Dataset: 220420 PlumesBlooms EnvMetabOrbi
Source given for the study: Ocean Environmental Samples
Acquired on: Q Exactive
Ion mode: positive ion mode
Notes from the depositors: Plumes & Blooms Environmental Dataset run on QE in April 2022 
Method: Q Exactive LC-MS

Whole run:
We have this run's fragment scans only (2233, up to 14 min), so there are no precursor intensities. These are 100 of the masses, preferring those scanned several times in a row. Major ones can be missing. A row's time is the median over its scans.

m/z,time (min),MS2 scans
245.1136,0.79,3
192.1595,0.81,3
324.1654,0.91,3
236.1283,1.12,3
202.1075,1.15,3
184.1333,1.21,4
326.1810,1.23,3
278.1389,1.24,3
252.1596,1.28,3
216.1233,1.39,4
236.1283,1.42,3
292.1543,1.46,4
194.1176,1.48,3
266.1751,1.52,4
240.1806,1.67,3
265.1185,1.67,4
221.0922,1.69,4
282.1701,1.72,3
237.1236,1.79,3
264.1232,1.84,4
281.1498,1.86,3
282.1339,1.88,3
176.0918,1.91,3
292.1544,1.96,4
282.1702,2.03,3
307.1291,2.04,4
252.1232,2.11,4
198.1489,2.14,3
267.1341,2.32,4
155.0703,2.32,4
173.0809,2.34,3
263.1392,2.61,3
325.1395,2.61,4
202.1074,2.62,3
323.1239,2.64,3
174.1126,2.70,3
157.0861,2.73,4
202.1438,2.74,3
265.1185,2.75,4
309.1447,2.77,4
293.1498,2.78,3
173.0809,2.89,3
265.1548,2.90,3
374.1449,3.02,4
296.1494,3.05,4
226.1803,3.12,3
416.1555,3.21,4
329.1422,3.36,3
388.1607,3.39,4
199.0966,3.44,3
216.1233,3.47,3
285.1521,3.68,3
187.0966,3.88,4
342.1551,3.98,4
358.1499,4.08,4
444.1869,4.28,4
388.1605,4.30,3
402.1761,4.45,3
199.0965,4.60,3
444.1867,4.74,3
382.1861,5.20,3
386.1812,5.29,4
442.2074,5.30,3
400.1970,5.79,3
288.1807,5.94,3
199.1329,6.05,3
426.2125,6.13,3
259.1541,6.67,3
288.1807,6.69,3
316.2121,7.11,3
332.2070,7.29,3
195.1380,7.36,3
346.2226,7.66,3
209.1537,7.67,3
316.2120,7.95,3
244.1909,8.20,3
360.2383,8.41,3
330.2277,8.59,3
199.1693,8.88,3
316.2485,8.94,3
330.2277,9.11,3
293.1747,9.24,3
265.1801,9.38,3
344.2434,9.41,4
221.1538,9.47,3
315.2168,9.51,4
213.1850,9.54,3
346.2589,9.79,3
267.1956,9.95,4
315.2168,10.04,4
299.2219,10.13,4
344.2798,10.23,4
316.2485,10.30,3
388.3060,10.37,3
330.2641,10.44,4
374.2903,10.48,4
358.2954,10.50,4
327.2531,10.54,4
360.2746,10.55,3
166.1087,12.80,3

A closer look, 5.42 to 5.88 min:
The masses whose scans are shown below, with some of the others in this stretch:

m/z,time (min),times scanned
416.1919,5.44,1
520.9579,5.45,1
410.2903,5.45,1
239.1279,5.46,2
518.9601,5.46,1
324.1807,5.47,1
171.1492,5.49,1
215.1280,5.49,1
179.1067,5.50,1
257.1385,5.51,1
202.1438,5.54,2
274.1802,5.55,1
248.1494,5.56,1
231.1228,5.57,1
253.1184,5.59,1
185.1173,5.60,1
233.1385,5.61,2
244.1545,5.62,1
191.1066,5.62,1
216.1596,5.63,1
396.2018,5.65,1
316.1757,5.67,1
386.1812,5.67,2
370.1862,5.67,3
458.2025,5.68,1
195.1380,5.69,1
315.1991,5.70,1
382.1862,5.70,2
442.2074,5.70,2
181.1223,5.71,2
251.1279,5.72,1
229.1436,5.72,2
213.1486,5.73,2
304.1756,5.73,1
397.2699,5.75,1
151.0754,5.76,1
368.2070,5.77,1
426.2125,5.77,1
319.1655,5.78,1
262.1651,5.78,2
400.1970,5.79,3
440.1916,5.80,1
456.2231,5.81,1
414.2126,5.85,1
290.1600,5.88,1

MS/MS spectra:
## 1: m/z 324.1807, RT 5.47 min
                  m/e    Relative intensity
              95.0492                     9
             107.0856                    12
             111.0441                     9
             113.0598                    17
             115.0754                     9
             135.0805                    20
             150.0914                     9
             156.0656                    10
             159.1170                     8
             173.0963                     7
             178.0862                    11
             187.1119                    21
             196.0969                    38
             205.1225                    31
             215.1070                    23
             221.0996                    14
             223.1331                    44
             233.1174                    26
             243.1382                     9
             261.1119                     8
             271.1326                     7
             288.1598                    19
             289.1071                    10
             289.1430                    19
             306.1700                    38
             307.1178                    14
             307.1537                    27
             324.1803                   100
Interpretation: Composition C17H26NO5+; not identified further. Confidence 1.00.

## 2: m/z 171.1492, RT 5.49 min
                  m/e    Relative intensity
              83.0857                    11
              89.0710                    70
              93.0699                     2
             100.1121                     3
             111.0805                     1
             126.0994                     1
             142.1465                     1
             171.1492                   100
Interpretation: Likely formula C9H18N2O ([M+H]+, ion C9H19N2O+). Confidence 0.93.
Candidates for C9H18N2O [M+H]+, with the chance of each:
2-amino-N-cyclohexylpropanamide, CC(N)C(=O)NC1CCCCC1, p=8%
2-(methylamino)-N-(1-methylcyclopentyl)acetamide, CNCC(=O)NC1(C)CCCC1, p=4%
1-Cyclohexyl-3-ethylurea, CCNC(=O)NC1CCCCC1, p=4%
not listed, p=84%

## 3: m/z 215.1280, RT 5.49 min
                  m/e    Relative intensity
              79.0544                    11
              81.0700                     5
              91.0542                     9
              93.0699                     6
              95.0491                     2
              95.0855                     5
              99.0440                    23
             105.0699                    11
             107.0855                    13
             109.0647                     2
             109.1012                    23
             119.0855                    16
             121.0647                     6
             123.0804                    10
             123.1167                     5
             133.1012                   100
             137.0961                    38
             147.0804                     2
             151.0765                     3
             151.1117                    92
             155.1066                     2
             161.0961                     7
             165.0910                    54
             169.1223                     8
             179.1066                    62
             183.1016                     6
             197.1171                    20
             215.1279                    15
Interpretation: Composition C11H19O4+; not identified further. Confidence 1.00.

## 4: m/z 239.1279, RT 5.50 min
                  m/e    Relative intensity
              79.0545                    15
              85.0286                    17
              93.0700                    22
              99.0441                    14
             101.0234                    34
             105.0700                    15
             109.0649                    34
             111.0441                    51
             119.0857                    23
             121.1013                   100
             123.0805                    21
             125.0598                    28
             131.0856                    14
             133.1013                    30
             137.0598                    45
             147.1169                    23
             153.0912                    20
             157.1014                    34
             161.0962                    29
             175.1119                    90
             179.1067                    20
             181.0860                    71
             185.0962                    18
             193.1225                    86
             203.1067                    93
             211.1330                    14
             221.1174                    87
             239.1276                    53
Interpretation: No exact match. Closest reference: artemisinin, CC1CCC2C(C)C(=O)OC3OC4(C)CCC1C32OO4 ([M+H-H2O]+ 265.1434), shifted by -26.0157 (-C2H2). That gives C13H19O4+. The formula is firmer than the structure.

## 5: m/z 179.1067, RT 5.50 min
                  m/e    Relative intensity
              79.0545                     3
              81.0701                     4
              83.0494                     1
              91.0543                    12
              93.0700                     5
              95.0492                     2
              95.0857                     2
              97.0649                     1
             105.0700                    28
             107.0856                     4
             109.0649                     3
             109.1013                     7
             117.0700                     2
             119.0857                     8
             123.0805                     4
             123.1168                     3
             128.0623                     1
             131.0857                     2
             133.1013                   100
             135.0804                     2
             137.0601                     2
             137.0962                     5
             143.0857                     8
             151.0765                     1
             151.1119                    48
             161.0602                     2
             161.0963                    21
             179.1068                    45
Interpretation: Assigned product ions: 151.1119 C10H15O+, 133.1013 C10H13+, 105.0700 C8H9+. Composition C11H15O2+; not identified further. May be an in-source fragment. Confidence 1.00.

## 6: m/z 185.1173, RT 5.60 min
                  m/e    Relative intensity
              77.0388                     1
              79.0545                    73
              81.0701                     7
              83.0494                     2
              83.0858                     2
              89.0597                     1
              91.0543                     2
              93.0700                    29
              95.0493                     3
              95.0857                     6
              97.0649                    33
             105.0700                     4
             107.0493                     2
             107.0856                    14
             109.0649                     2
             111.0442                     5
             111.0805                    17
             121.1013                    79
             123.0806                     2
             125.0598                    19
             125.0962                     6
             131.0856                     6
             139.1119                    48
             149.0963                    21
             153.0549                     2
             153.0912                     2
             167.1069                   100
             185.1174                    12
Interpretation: Assigned ions: 167.1069 C10H15O2+, 139.1119 C9H15O+, 121.1013 C9H13+, 79.0545 C6H7+. Composition C10H17O3+; not identified further. Confidence 0.99.

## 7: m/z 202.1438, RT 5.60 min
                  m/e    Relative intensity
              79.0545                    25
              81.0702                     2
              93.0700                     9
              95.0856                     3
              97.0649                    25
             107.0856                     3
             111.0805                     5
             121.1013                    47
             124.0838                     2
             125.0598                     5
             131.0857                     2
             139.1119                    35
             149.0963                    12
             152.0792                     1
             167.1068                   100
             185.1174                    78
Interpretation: Fragments: 185.1174 C10H17O3+, 167.1068 C10H15O2+. Level 3: related to the [M+NH4]+ ion of gamma-Octanolactone, CCCCC1CCC(=O)O1, with +C2H2O (+42.0106 Da). Formula C10H16O3, [M+NH4]+. Treat the relationship as a lead only.

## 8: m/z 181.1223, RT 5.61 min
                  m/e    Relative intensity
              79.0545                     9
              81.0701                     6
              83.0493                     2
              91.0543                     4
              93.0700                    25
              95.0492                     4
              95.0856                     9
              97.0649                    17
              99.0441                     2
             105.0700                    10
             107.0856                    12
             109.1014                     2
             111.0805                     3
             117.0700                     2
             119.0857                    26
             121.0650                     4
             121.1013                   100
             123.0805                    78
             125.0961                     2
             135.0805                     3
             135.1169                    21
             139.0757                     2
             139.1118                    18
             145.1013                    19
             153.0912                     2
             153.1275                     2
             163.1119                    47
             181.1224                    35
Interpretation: Composition C11H17O2+; not identified further. May be an in-source fragment. Confidence 1.00.

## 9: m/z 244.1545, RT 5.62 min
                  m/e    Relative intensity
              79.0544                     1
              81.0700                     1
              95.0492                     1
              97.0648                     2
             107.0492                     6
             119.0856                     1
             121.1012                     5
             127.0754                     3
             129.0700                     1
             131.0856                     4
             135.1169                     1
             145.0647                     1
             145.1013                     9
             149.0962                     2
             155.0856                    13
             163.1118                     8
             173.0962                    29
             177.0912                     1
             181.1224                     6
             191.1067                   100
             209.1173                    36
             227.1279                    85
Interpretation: Assigned product ions: 227.1279 C12H19O4+, 191.1067 C12H15O2+. Composition C12H22NO4+; not identified further. Confidence 1.00.

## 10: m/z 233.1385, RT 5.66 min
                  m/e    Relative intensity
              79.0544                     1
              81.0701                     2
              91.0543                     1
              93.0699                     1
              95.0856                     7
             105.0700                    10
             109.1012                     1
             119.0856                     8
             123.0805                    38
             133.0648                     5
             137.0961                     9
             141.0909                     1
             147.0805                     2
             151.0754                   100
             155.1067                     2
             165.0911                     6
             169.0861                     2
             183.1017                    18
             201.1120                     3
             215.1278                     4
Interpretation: Likely formula C11H20O5 ([M+H]+, ion C11H21O5+). Confidence 0.98.

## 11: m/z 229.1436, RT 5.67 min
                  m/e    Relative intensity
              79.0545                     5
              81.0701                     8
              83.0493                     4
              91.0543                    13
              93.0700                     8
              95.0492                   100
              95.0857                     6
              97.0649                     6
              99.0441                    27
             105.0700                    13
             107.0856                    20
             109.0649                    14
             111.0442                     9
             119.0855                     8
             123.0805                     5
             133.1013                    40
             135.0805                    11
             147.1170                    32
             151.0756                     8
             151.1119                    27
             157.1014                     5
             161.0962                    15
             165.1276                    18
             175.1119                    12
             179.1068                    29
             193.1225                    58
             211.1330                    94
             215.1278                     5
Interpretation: Composition C12H21O4+; not identified further. Another ion of the same compound would help confirm this. Confidence 0.98.

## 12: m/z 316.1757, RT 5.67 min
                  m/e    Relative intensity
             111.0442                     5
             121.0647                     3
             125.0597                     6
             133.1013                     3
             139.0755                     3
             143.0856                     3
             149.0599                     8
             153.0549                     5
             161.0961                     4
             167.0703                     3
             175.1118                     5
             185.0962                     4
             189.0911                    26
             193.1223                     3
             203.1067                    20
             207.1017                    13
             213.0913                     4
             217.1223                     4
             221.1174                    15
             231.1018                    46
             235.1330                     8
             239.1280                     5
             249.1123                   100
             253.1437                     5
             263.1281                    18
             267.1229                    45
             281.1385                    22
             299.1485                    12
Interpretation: Fragment formulas: 249.1123 C14H17O4+, 231.1018 C14H15O3+. Likely formula C15H22O6 ([M+NH4]+, ion C15H26NO6+). Confidence 0.99.

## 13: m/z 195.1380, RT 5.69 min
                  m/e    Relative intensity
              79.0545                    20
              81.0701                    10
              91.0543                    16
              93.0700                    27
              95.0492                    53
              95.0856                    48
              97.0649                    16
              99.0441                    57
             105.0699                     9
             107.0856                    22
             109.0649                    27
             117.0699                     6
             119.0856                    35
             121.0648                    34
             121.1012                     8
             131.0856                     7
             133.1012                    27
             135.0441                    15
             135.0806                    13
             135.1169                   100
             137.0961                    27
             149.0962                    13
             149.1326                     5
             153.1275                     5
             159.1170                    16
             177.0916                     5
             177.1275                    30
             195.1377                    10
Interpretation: Assigned product ions: 135.1169 C10H15+, 99.0441 C5H7O2+, 95.0492 C6H7O+. Composition C12H19O2+; not identified further. Confidence 1.00.

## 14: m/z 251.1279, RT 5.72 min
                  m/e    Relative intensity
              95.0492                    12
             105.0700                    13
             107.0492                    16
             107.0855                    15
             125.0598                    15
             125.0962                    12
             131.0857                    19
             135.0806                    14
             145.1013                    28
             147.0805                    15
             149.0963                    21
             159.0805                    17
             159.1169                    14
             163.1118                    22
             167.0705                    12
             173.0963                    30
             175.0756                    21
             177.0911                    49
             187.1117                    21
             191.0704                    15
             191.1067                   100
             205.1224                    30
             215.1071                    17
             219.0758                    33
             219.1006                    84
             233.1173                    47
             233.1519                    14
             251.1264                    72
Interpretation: Precursor loses H2O to 233.1173, CH4O to 219.1006, CH2O2 to 205.1224, C2H4O2 to 191.1067. By mass alone: 163.1118 C11H15O+, 149.0963 C10H13O+, 145.1013 C11H13+, 131.0857 C10H11+, 107.0492 C7H7O+.

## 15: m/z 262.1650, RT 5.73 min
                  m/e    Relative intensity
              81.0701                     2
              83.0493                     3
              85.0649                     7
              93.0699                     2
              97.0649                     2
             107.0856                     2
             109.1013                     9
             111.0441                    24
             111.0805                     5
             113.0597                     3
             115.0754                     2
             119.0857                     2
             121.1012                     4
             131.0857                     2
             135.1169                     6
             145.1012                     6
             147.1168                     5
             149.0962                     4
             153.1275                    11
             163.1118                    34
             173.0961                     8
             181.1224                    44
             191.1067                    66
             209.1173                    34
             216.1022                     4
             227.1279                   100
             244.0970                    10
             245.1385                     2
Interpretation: Likely formula C12H20O5 ([M+NH4]+, ion C12H24NO5+). Confidence 0.98.

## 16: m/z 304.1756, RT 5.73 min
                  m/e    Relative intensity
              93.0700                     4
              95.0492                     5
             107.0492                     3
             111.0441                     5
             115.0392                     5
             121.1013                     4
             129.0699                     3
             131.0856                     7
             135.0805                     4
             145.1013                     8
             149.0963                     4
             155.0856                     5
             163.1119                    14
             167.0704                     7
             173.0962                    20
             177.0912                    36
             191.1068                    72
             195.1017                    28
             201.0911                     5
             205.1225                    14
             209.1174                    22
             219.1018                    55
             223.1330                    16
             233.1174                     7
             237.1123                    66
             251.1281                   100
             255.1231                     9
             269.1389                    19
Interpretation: Composition C14H26NO6+; not identified further. Confidence 1.00.

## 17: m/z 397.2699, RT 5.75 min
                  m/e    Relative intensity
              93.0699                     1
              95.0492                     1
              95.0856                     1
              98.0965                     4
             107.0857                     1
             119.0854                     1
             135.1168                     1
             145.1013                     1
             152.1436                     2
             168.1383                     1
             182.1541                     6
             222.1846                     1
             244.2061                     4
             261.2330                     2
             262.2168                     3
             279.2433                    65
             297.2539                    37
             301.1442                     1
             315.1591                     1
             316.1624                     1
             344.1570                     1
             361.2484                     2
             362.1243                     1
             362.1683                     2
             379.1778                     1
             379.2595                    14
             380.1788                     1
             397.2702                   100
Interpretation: Assigned product ions: 297.2539 C17H33N2O2+, 279.2433 C17H31N2O+. Likely formula C21H36N2O5 ([M+H]+, ion C21H37N2O5+). Confidence 0.86.

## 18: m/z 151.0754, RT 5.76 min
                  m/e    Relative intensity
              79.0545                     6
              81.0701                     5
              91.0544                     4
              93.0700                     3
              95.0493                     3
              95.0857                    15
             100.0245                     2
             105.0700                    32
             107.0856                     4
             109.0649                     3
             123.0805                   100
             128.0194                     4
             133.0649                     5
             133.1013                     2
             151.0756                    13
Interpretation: Assigned product ions: 133.0649 C9H9O+, 123.0805 C8H11O+, 105.0700 C8H9+, 95.0857 C7H11+, 81.0701 C6H9+, 79.0545 C6H7+. Composition C9H11O2+; not identified further. Confidence 1.00.

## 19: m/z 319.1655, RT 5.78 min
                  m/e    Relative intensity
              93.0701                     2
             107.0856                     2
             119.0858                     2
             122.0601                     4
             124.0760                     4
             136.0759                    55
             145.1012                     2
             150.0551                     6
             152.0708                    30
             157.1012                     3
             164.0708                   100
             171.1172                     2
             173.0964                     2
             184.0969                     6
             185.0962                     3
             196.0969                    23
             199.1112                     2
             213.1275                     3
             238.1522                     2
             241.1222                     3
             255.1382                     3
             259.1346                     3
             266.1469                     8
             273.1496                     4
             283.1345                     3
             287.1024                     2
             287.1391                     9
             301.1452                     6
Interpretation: Peaks explained: 287.1391 C16H19N2O3+, 196.0969 C10H14NO3+, 164.0708 C9H10NO2+, 152.0708 C8H10NO2+, 150.0551 C8H8NO2+, 136.0759 C8H10NO+. Likely formula C17H22N2O4 ([M+H]+, ion C17H23N2O4+). Confidence 0.91.

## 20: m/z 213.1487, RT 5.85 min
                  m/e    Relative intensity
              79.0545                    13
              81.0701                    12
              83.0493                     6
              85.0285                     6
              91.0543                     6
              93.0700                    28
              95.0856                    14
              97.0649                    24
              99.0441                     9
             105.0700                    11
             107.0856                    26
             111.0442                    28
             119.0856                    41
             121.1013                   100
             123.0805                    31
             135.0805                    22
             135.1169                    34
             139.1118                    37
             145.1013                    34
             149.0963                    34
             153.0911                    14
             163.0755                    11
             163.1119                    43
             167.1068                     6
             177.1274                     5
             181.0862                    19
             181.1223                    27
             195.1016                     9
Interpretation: Peaks explained: 163.1119 C11H15O+, 145.1013 C11H13+, 139.1118 C9H15O+, 135.1169 C10H15+, 121.1013 C9H13+, 119.0856 C9H11+. Composition C12H21O3+; not identified further. Confidence 1.00.

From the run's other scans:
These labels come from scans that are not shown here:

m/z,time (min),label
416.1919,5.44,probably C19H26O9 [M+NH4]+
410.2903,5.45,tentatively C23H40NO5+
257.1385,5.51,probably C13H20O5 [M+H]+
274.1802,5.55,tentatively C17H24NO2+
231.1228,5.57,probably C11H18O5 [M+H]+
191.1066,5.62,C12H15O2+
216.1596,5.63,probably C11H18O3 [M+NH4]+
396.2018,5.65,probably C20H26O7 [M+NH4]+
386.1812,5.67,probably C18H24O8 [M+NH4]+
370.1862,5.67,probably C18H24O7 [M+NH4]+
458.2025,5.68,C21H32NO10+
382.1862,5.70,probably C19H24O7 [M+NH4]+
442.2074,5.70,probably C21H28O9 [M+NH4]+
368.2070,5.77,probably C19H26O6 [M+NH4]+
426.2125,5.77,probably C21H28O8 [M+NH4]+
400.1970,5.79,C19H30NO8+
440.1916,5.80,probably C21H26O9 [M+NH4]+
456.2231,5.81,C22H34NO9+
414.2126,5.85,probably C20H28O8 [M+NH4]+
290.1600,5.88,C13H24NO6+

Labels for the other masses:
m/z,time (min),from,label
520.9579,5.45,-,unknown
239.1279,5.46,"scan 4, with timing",probably [M+H-H2O]+ of the molecule that gives 257.1385 (C13H20O5)
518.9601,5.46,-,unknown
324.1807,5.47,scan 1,C17H26NO5+
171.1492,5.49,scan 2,probably C9H18N2O [M+H]+
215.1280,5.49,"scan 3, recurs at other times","C11H19O4+ (perhaps background, or a peak's tail)"
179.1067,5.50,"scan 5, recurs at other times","C11H15O2+ (perhaps background, or a peak's tail)"
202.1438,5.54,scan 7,probably C10H16O3 [M+NH4]+
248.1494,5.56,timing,probably [M+NH4]+ of the molecule that gives 231.1228 (C11H18O5)
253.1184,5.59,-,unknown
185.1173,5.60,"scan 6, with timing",probably [M+H]+ of the molecule that gives 202.1438 (C10H16O3)
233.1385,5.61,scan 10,probably C11H20O5 [M+H]+
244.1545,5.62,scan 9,C12H22NO4+
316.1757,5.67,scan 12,probably C15H22O6 [M+NH4]+
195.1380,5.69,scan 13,C12H19O2+
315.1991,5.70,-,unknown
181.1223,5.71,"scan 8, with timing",probably [M+H-H2O]+ of the molecule that gives 216.1596 (C11H18O3)
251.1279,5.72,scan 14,unknown
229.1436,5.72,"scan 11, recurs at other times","probably C12H21O4+ (perhaps background, or a peak's tail)"
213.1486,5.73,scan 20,C12H21O3+
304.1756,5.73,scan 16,C14H26NO6+
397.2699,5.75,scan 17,probably C21H36N2O5 [M+H]+
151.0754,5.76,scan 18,C9H11O2+
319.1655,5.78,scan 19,probably C17H22N2O4 [M+H]+
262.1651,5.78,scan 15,probably C12H20O5 [M+NH4]+

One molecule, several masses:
- At 5.51 min, 2 masses probably come from one molecule, C13H20O5: 257.1385 [M+H]+ and 239.1279 [M+H-H2O]+.
- At 5.54 min, 2 masses probably come from one molecule, C10H16O3: 202.1438 [M+NH4]+ and 185.1173 [M+H]+.
- At 5.57 min, 2 masses probably come from one molecule, C11H18O5: 231.1228 [M+H]+ and 248.1494 [M+NH4]+.
- At 5.63 min, 2 masses probably come from one molecule, C11H18O3: 216.1596 [M+NH4]+ and 181.1223 [M+H-H2O]+.